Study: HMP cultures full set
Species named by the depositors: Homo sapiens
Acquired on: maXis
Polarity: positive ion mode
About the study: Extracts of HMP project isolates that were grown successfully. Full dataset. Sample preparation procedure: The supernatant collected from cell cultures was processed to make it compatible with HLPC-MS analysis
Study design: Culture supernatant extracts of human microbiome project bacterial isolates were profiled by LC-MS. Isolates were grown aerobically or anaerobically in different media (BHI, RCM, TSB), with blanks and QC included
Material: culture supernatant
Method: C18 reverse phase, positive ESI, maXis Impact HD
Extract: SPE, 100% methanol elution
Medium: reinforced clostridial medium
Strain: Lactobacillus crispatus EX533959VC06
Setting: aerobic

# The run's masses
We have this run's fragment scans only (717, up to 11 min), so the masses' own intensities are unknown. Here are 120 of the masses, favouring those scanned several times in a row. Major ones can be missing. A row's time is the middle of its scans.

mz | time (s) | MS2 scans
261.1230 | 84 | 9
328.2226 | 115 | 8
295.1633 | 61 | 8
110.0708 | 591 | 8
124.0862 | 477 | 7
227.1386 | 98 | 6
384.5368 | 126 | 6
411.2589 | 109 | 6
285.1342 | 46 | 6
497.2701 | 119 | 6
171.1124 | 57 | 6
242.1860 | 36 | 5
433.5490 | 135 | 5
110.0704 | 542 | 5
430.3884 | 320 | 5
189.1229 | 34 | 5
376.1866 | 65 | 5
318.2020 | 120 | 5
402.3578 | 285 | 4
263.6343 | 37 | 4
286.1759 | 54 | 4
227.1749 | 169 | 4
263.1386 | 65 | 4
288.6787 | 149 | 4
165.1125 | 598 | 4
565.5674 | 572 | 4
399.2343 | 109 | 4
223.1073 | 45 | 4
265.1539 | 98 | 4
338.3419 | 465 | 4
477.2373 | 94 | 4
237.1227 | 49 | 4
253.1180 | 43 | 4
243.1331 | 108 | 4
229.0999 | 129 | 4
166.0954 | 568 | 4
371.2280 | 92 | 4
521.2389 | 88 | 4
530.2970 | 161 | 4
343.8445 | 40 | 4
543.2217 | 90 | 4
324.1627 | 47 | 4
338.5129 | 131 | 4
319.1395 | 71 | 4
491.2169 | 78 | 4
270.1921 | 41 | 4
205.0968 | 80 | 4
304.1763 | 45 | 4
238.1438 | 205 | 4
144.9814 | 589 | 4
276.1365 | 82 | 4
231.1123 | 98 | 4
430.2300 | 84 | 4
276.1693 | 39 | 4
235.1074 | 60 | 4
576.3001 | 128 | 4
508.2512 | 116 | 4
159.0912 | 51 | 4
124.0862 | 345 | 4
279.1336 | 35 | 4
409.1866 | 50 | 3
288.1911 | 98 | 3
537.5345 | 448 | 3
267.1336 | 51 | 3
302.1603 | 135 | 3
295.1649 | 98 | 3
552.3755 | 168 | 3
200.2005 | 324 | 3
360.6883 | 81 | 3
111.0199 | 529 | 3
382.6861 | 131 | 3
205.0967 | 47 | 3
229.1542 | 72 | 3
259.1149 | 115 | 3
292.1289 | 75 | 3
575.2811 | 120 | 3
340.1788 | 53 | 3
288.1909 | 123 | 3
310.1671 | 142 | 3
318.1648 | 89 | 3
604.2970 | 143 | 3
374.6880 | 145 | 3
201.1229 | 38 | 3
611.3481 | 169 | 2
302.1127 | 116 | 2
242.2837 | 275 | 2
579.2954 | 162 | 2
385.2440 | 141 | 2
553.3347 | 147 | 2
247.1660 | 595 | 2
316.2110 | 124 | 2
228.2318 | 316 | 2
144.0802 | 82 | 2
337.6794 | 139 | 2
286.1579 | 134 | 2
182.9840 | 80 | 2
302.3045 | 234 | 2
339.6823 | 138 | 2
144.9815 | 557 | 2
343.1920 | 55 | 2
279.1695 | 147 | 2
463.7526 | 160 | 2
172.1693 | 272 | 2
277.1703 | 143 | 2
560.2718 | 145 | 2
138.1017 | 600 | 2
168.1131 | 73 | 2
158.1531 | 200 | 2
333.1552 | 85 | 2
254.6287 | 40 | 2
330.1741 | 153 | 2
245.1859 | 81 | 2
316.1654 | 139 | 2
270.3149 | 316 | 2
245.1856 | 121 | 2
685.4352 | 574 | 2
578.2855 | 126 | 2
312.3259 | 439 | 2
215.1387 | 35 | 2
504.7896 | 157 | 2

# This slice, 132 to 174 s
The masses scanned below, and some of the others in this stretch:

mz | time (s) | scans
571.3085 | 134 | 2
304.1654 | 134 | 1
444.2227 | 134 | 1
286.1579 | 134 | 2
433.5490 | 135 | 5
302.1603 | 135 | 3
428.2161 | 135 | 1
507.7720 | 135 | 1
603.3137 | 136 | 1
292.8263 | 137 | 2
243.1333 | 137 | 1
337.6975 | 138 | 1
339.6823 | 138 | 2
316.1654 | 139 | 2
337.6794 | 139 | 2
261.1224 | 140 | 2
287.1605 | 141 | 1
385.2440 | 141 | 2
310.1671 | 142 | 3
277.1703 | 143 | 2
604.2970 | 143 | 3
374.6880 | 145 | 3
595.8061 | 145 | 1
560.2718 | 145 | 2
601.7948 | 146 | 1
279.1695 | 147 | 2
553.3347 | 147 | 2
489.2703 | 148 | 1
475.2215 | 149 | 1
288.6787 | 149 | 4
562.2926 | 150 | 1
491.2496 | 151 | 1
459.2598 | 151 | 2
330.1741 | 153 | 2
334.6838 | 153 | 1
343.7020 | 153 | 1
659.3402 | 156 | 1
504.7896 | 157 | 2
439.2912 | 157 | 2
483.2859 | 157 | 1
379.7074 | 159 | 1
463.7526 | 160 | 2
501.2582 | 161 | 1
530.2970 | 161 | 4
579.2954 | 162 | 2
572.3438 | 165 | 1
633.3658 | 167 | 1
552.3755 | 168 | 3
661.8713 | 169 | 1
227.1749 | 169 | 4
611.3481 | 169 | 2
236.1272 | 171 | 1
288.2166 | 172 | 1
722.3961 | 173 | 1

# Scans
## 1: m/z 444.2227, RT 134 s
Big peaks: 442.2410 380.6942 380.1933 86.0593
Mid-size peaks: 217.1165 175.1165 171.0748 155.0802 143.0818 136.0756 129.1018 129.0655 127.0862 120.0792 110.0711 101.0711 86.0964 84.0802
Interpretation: Low-mass fragments fit 101.0711 C4H9N2O+, 86.0964 C5H12N+, 86.0593 C4H8NO+, 84.0802 C5H10N+. Possible markers: 86.0964 (leucine or isoleucine immonium), 84.0802 (lysine or pipecolate immonium).

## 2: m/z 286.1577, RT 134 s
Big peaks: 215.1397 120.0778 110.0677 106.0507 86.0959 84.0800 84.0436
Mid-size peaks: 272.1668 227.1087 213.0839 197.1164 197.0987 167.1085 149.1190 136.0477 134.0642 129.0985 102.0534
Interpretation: Low-mass fragments fit 102.0534 C4H8NO2+, 86.0959 C5H12N+, 84.0800 C5H10N+, 84.0436 C4H6NO+. Possible markers: 86.0959 (leucine or isoleucine immonium), 84.0800 (lysine or pipecolate immonium), 84.0436 (glutamate or glutamine fragment).

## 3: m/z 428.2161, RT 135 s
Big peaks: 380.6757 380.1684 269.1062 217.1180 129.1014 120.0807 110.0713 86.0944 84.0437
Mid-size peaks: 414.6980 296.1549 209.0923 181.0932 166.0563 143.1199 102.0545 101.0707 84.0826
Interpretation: Low-mass fragments fit 102.0545 C4H8NO2+, 101.0707 C4H9N2O+, 84.0437 C4H6NO+. Possible markers: 84.0437 (glutamate or glutamine fragment).

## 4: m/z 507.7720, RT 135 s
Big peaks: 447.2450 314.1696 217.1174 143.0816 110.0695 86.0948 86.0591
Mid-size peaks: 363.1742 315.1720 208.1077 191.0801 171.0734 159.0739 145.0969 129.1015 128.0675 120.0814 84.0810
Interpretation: Low-mass fragments fit 86.0591 C4H8NO+, 84.0810 C5H10N+. Possible markers: 84.0810 (lysine or pipecolate immonium).

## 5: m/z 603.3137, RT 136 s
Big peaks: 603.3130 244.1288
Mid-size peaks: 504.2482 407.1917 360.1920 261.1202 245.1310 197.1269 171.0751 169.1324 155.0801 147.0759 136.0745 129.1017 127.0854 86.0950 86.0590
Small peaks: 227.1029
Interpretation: [M+H]+ of C29H42N6O8; probably CC(C)C(N)C(=O)N1CCCC1C(=O)NC(Cc1ccc(O)cc1)C(=O)N1CCCC1C(=O)NC(CCC(N)=O)C(=O)O or a near isomer. (p = 0.74). Likely class: Polypeptides.
Assigned peaks: 86.0590 C4H8NO+; 86.0950 C5H12N+; 127.0854 C6H11N2O+; 129.1017 C6H13N2O+; 136.0745 C8H10NO+; 147.0759 C5H11N2O3+; 155.0801 C7H11N2O2+; 169.1324 C9H17N2O+; 171.0751 C7H11N2O3+; 197.1269 C10H17N2O2+; 244.1288 C10H18N3O4+; 407.1917 C19H27N4O6+; 603.3130 C29H43N6O8+ precursor

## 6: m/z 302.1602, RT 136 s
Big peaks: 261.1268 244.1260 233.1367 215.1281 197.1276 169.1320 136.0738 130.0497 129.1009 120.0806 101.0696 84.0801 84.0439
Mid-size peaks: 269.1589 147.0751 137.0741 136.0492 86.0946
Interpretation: Low-mass fragments fit 130.0497 C5H8NO3+, 101.0696 C4H9N2O+, 84.0801 C5H10N+, 84.0439 C4H6NO+. Possible markers: 84.0801 (lysine or pipecolate immonium), 84.0439 (glutamate or glutamine fragment).

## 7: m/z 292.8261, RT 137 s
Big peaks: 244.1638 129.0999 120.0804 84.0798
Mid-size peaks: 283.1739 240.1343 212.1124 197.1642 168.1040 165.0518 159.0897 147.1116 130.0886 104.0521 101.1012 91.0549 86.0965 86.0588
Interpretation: Low-mass fragments fit 91.0549 C7H7+, 86.0965 C5H12N+, 86.0588 C4H8NO+, 84.0798 C5H10N+. Possible markers: 86.0965 (leucine or isoleucine immonium), 84.0798 (lysine or pipecolate immonium).

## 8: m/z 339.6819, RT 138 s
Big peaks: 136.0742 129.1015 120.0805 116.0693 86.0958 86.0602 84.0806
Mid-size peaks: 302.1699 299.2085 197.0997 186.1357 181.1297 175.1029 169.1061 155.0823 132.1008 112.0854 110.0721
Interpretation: Low-mass fragments fit 116.0693 C5H10NO2+, 86.0958 C5H12N+, 86.0602 C4H8NO+, 84.0806 C5H10N+. Possible markers: 86.0958 (leucine or isoleucine immonium), 84.0806 (lysine or pipecolate immonium).

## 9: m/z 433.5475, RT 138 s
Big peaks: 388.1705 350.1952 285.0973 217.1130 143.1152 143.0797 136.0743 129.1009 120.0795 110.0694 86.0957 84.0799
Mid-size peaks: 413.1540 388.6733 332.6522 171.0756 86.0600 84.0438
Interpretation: Low-mass fragments fit 86.0957 C5H12N+, 86.0600 C4H8NO+, 84.0799 C5H10N+, 84.0438 C4H6NO+. Possible markers: 86.0957 (leucine or isoleucine immonium), 84.0799 (lysine or pipecolate immonium), 84.0438 (glutamate or glutamine fragment).

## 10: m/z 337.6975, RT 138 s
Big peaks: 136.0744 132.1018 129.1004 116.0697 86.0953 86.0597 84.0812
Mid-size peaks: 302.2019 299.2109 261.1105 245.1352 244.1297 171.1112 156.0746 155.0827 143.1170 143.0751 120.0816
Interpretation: Low-mass fragments fit 116.0697 C5H10NO2+, 86.0953 C5H12N+, 86.0597 C4H8NO+, 84.0812 C5H10N+. Possible markers: 86.0953 (leucine or isoleucine immonium), 84.0812 (lysine or pipecolate immonium).

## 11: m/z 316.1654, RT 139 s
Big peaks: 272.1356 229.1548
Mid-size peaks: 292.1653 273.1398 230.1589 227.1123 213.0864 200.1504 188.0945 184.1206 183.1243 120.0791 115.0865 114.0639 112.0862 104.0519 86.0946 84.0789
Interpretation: Best ion formula, uncertain: C17H22N3O3+. Another ion of the same compound would help confirm this.

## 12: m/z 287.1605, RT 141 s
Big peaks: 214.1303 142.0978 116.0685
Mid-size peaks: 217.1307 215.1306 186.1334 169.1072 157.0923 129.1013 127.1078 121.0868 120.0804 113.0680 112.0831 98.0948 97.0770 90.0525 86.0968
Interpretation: Low-mass fragments fit 97.0770 C5H9N2+, 86.0968 C5H12N+. Possible markers: 86.0968 (leucine or isoleucine immonium).

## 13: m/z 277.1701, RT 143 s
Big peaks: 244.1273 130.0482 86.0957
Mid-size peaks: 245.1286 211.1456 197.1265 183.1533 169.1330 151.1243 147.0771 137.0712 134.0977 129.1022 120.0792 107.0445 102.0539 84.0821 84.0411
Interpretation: Low-mass fragments fit 102.0539 C4H8NO2+, 86.0957 C5H12N+. Possible markers: 86.0957 (leucine or isoleucine immonium).

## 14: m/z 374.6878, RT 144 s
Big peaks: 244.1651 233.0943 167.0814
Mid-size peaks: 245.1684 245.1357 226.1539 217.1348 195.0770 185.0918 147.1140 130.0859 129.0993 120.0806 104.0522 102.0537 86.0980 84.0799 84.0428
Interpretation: Low-mass fragments fit 102.0537 C4H8NO2+, 84.0799 C5H10N+.

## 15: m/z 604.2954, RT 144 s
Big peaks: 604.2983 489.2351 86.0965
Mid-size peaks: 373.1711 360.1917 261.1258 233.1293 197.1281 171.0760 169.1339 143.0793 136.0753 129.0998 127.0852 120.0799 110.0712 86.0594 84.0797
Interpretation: [M+H]+ of C29H41N5O9; a weak lead is beta-casochemotide-1, CC(C)C(NC(=O)C1CCCN1C(=O)C(N)Cc1ccc(O)cc1)C(=O)NC(CCC(=O)O)C(=O)N1CCCC1C(=O)O or something close to it. (p = 0.52). Likely class: Polypeptides.
Assigned peaks: 84.0797 C5H10N+; 86.0594 C4H8NO+; 86.0965 C5H12N+; 110.0712 C5H8N3+; 136.0753 C8H10NO+; 169.1339 C9H17N2O+; 171.0760 C7H11N2O3+; 197.1281 C10H17N2O2+; 233.1293 C13H17N2O2+; 261.1258 C19H17O+; 360.1917 C19H26N3O4+; 373.1711 C15H25N4O7+; 489.2351 C24H33N4O7+; 604.2983 C29H42N5O9+ precursor

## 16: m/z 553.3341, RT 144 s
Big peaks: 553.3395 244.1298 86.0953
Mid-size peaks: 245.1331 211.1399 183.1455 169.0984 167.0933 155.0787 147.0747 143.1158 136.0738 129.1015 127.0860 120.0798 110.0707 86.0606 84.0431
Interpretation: Low-mass fragments fit 86.0953 C5H12N+, 86.0606 C4H8NO+. Possible markers: 86.0953 (leucine or isoleucine immonium).

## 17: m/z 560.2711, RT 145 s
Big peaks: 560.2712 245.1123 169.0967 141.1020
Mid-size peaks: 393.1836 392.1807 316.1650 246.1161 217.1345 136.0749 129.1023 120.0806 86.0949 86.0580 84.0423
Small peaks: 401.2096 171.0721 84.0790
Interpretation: [M+H]+ of C27H37N5O8; probably CC(N)C(=O)N1CCCC1C(=O)NC(Cc1ccccc1)C(=O)N1CCCC1C(=O)NC(CCC(=O)O)C(=O)O or a near isomer. (p = 0.73).
Assigned peaks: 86.0949 C5H12N+; 129.1023 C6H13N2O+; 136.0749 C8H10NO+; 141.1020 C7H13N2O+; 169.0967 C8H13N2O2+; 217.1345 C13H17N2O+; 245.1123 C10H17N2O5+; 316.1650 C17H22N3O3+; 392.1807 C19H26N3O6+; 560.2712 C27H38N5O8+ precursor

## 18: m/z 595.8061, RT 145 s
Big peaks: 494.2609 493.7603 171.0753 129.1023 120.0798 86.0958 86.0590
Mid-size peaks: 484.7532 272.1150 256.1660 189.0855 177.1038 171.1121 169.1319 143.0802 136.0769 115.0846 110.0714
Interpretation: Low-mass fragments fit 86.0958 C5H12N+, 86.0590 C4H8NO+. Possible markers: 86.0958 (leucine or isoleucine immonium).

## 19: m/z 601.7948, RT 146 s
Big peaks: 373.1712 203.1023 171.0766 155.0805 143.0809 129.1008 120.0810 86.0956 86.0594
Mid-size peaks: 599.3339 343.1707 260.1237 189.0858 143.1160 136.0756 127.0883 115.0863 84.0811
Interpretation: Low-mass fragments fit 115.0863 C5H11N2O+, 86.0956 C5H12N+, 86.0594 C4H8NO+, 84.0811 C5H10N+. Possible markers: 86.0956 (leucine or isoleucine immonium), 84.0811 (lysine or pipecolate immonium).

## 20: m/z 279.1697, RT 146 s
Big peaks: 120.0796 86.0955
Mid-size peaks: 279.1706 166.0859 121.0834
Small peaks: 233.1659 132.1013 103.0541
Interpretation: [M+H]+ of C15H22N2O3; a weak lead is H-Phe-Leu-OH, CC(C)CC(NC(=O)C(N)Cc1ccccc1)C(=O)O or something close to it. (p = 0.55).
Assigned peaks: 86.0955 C5H12N+; 103.0541 C8H7+; 132.1013 C6H14NO2+; 166.0859 C9H12NO2+; 233.1659 C14H21N2O+ (CH2O2 lost); 279.1706 C15H23N2O3+ precursor

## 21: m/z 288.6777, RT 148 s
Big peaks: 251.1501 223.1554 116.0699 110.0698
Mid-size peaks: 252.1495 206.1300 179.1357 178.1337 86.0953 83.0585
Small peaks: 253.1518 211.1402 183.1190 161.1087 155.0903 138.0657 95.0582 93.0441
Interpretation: Low-mass fragments fit 86.0953 C5H12N+. Possible markers: 86.0953 (leucine or isoleucine immonium).

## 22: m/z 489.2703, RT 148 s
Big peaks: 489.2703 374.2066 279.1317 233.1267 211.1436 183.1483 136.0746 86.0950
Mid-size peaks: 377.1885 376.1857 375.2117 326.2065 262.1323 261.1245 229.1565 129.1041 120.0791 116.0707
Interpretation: [M+H]+ of C25H36N4O6; a weak lead is CC(C)CC(N)C(=O)N1CCCC1C(=O)NC(Cc1ccc(O)cc1)C(=O)N1CCCC1C(=O)O or something close to it. (p = 0.52).
Assigned peaks: 86.0950 C5H12N+; 116.0707 C5H10NO2+; 136.0746 C8H10NO+; 183.1483 C10H19N2O+; 211.1436 C11H19N2O2+; 233.1267 C13H17N2O2+; 262.1323 C17H16N3+; 279.1317 C14H19N2O4+; 326.2065 C16H28N3O4+; 374.2066 C20H28N3O4+; 376.1857 C19H26N3O5+; 489.2703 C25H37N4O6+ precursor
Chance of each structure for C25H36N4O6 [M+H]+: CC(C)CC(N)C(=O)N1CCCC1C(=O)NC(Cc1ccc(O)cc1)C(=O)N1CCCC1C(=O)O: 34%; CCC(C)C(N)C(=O)N1CCCC1C(=O)NC(Cc1ccc(O)cc1)C(=O)N1CCCC1C(=O)O (in silico): 6%; other: 60%

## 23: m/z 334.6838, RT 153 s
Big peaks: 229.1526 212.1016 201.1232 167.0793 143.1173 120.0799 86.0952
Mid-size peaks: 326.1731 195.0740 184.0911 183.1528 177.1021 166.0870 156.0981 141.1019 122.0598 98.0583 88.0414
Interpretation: Low-mass fragments fit 86.0952 C5H12N+. Possible markers: 86.0952 (leucine or isoleucine immonium).

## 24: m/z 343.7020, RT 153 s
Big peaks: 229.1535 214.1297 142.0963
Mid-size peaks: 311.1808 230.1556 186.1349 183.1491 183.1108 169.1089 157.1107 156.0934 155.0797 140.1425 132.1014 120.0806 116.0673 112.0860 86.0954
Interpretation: Low-mass fragments fit 140.1425 C9H18N+, 86.0954 C5H12N+.

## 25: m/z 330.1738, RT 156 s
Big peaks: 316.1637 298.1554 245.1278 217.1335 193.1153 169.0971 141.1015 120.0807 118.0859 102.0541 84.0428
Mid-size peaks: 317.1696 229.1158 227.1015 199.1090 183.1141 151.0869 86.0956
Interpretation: Low-mass fragments fit 118.0859 C5H12NO2+, 102.0541 C4H8NO2+, 86.0956 C5H12N+.

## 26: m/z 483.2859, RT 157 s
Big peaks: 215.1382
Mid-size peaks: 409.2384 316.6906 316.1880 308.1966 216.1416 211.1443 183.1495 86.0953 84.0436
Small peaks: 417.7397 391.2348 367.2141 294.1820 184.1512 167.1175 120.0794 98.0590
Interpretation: Low-mass fragments fit 86.0953 C5H12N+. Formula candidates: C28H39N2O5+, score 0.21.

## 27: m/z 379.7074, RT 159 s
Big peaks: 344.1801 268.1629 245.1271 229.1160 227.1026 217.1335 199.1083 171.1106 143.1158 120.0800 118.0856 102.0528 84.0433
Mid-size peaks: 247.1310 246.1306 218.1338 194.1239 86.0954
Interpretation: Low-mass fragments fit 118.0856 C5H12NO2+, 86.0954 C5H12N+. Possible markers: 86.0954 (leucine or isoleucine immonium).

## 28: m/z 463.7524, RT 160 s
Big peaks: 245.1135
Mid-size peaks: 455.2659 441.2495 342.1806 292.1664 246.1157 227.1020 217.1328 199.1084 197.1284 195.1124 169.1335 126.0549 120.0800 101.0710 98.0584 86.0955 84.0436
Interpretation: Low-mass fragments fit 101.0710 C4H9N2O+, 86.0955 C5H12N+.

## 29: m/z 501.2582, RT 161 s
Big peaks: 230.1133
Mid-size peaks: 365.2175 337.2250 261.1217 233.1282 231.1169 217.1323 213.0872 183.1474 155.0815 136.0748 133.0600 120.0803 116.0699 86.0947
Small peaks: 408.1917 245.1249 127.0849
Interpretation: Low-mass fragments fit 116.0699 C5H10NO2+. Formula candidates: C27H37N2O7+, score 0.10.

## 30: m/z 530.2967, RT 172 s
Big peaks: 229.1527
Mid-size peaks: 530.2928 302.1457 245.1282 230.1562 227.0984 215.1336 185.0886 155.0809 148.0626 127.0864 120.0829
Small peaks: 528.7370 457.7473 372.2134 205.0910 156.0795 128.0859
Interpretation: Best ion formula, uncertain: C27H40N5O6+. (p = 0.58).
Assigned peaks: 127.0864 C6H11N2O+; 155.0809 C7H11N2O2+; 156.0795 C11H10N+; 205.0910 C6H13N4O4+; 227.0984 C5H15N4O6+; 245.1282 C14H17N2O2+; 302.1457 C11H20N5O5+; 530.2928 C27H40N5O6+ precursor
Chance of each structure for C27H39N5O6 [M+H]+: CCC(C)C(NC(=O)C1CCCN1C(=O)C(Cc1ccccc1)NC(=O)C1CCCN1C(=O)CN)C(=O)O: 21%; CC(C)CC(NC(=O)C1CCCN1C(=O)C(Cc1ccccc1)NC(=O)C1CCCN1C(=O)CN)C(=O)O: 4%; CCC(C)C(NC(=O)C1CCCN1C(=O)C(Cc1ccccc1)NC(=O)CNC(=O)C1CCCN1)C(=O)O (in silico): 3%; other: 72%

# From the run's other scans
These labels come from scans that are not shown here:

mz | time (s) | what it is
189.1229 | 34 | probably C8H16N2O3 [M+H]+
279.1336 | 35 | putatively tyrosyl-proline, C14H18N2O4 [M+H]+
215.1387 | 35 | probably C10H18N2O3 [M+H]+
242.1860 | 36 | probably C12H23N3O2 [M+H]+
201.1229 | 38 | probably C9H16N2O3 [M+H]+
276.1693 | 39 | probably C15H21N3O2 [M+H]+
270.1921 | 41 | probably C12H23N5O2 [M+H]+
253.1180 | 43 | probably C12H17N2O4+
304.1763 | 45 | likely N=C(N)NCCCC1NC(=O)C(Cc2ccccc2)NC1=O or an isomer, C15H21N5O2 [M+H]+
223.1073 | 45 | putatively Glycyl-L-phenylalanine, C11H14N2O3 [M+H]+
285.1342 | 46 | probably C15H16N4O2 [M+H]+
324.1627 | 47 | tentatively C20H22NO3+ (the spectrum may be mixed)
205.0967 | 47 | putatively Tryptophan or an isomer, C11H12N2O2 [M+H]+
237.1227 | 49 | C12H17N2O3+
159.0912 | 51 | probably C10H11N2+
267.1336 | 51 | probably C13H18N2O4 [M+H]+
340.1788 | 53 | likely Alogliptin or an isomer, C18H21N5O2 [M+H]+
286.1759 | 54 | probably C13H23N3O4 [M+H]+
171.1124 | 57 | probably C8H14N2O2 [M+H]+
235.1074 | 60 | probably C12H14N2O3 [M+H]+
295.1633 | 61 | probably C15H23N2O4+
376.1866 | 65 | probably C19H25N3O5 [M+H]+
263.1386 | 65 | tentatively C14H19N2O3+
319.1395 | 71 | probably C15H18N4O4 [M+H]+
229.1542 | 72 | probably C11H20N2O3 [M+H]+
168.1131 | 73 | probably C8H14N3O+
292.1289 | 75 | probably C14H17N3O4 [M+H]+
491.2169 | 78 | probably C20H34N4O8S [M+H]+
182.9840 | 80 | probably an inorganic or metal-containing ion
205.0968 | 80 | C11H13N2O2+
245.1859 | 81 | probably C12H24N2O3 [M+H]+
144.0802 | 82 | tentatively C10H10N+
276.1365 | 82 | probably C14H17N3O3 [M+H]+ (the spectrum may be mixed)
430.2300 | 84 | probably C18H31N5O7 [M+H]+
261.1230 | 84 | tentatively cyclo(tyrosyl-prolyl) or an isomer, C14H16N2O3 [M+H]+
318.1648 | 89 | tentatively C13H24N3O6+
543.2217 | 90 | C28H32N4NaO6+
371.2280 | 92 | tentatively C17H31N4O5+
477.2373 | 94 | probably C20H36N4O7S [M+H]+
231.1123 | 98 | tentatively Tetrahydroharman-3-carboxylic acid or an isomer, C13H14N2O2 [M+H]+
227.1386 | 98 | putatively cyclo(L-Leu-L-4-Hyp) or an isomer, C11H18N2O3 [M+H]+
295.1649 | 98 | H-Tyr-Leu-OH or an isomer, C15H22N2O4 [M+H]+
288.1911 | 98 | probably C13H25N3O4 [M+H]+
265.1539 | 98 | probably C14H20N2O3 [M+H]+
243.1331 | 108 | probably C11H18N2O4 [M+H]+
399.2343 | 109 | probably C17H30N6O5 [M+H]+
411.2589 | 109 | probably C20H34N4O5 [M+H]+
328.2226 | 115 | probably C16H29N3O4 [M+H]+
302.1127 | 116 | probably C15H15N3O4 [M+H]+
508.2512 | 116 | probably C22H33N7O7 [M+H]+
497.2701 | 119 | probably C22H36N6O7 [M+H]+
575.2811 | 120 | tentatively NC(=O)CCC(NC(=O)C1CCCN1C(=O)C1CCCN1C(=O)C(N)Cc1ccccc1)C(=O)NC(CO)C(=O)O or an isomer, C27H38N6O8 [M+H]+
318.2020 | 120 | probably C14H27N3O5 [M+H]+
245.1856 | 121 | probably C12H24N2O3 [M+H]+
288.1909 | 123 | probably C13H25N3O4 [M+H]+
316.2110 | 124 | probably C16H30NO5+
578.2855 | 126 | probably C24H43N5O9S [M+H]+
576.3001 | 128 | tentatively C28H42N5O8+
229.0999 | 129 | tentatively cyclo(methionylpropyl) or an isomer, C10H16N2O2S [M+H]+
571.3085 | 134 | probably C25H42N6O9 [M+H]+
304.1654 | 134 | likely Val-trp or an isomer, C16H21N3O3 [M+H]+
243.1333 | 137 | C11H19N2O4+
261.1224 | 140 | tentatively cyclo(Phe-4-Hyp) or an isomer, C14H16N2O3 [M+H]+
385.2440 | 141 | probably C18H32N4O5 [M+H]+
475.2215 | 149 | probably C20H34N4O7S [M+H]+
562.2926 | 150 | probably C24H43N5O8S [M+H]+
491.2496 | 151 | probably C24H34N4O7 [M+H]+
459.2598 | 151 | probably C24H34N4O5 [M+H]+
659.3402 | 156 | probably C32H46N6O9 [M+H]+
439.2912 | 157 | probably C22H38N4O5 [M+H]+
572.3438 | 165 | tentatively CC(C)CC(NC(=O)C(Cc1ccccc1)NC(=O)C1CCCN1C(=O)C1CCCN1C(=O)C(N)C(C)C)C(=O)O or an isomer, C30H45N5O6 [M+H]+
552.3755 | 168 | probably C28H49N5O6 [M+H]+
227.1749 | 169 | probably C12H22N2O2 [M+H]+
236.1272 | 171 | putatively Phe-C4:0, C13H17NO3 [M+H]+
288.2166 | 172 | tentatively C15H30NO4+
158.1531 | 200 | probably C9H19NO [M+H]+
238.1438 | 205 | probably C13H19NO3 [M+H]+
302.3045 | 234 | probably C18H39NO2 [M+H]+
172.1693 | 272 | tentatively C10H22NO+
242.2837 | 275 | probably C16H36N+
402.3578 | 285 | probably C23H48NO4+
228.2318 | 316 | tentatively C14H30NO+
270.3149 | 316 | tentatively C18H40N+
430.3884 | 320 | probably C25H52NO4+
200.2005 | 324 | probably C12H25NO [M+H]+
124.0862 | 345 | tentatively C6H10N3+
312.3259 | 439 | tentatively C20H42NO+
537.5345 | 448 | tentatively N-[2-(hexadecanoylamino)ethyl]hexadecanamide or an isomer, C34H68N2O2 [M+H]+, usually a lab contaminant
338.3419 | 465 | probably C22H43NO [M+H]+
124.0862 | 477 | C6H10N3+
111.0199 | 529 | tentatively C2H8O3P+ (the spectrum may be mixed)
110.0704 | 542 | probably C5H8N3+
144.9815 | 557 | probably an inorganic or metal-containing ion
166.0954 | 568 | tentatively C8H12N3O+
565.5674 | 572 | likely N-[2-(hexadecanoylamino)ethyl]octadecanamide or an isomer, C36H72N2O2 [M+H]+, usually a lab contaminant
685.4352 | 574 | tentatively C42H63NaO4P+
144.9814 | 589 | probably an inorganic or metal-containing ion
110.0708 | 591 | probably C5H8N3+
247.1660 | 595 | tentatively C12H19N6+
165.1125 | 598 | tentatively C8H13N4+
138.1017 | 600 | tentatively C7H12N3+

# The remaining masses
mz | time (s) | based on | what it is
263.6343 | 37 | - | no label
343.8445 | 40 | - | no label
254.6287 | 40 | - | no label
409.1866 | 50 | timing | probably [2M+H]+ of the molecule that gives 205.0967 (putatively Tryptophan or an isomer)
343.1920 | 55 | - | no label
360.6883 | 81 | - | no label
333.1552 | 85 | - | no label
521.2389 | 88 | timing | probably [2M+H]+ of the molecule that gives 261.1230 (tentatively cyclo(tyrosyl-prolyl) or an isomer)
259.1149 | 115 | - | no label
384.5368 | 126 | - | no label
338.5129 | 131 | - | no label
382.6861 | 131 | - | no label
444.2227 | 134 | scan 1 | no label
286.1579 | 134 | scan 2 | no label
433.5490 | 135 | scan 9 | no label
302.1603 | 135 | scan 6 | no label
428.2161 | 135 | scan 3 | no label
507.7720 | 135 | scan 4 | no label
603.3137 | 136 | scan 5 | likely CC(C)C(N)C(=O)N1CCCC1C(=O)NC(Cc1ccc(O)cc1)C(=O)N1CCCC1C(=O)NC(CCC(N)=O)C(=O)O or an isomer, C29H42N6O8 [M+H]+
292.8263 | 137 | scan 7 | no label
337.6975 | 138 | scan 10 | no label
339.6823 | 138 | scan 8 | no label
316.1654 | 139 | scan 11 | tentatively C17H22N3O3+
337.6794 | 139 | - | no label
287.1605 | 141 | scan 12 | no label
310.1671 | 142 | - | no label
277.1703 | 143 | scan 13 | no label
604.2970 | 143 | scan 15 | tentatively beta-casochemotide-1 or an isomer, C29H41N5O9 [M+H]+
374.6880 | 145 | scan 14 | no label
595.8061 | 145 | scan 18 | no label
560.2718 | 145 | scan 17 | likely CC(N)C(=O)N1CCCC1C(=O)NC(Cc1ccccc1)C(=O)N1CCCC1C(=O)NC(CCC(=O)O)C(=O)O or an isomer, C27H37N5O8 [M+H]+
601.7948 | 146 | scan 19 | no label
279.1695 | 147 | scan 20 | tentatively H-Phe-Leu-OH or an isomer, C15H22N2O3 [M+H]+
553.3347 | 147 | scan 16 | no label
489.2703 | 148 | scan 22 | tentatively CC(C)CC(N)C(=O)N1CCCC1C(=O)NC(Cc1ccc(O)cc1)C(=O)N1CCCC1C(=O)O or an isomer, C25H36N4O6 [M+H]+
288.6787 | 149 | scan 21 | no label
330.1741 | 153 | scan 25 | no label
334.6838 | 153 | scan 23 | no label
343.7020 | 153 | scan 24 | no label
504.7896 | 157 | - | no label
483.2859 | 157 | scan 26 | no label
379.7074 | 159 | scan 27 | no label
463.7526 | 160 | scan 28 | no label
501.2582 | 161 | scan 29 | no label
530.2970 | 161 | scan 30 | tentatively C27H40N5O6+
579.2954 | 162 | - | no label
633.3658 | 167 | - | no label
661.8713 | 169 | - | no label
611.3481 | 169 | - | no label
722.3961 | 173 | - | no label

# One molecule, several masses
- At 47 s, 2 masses probably come from one molecule, putatively Tryptophan or an isomer (C11H12N2O2): 205.0967 [M+H]+ and 409.1866 [2M+H]+.
- At 84 s, 2 masses probably come from one molecule, tentatively cyclo(tyrosyl-prolyl) or an isomer (C14H16N2O3): 261.1230 [M+H]+ and 521.2389 [2M+H]+.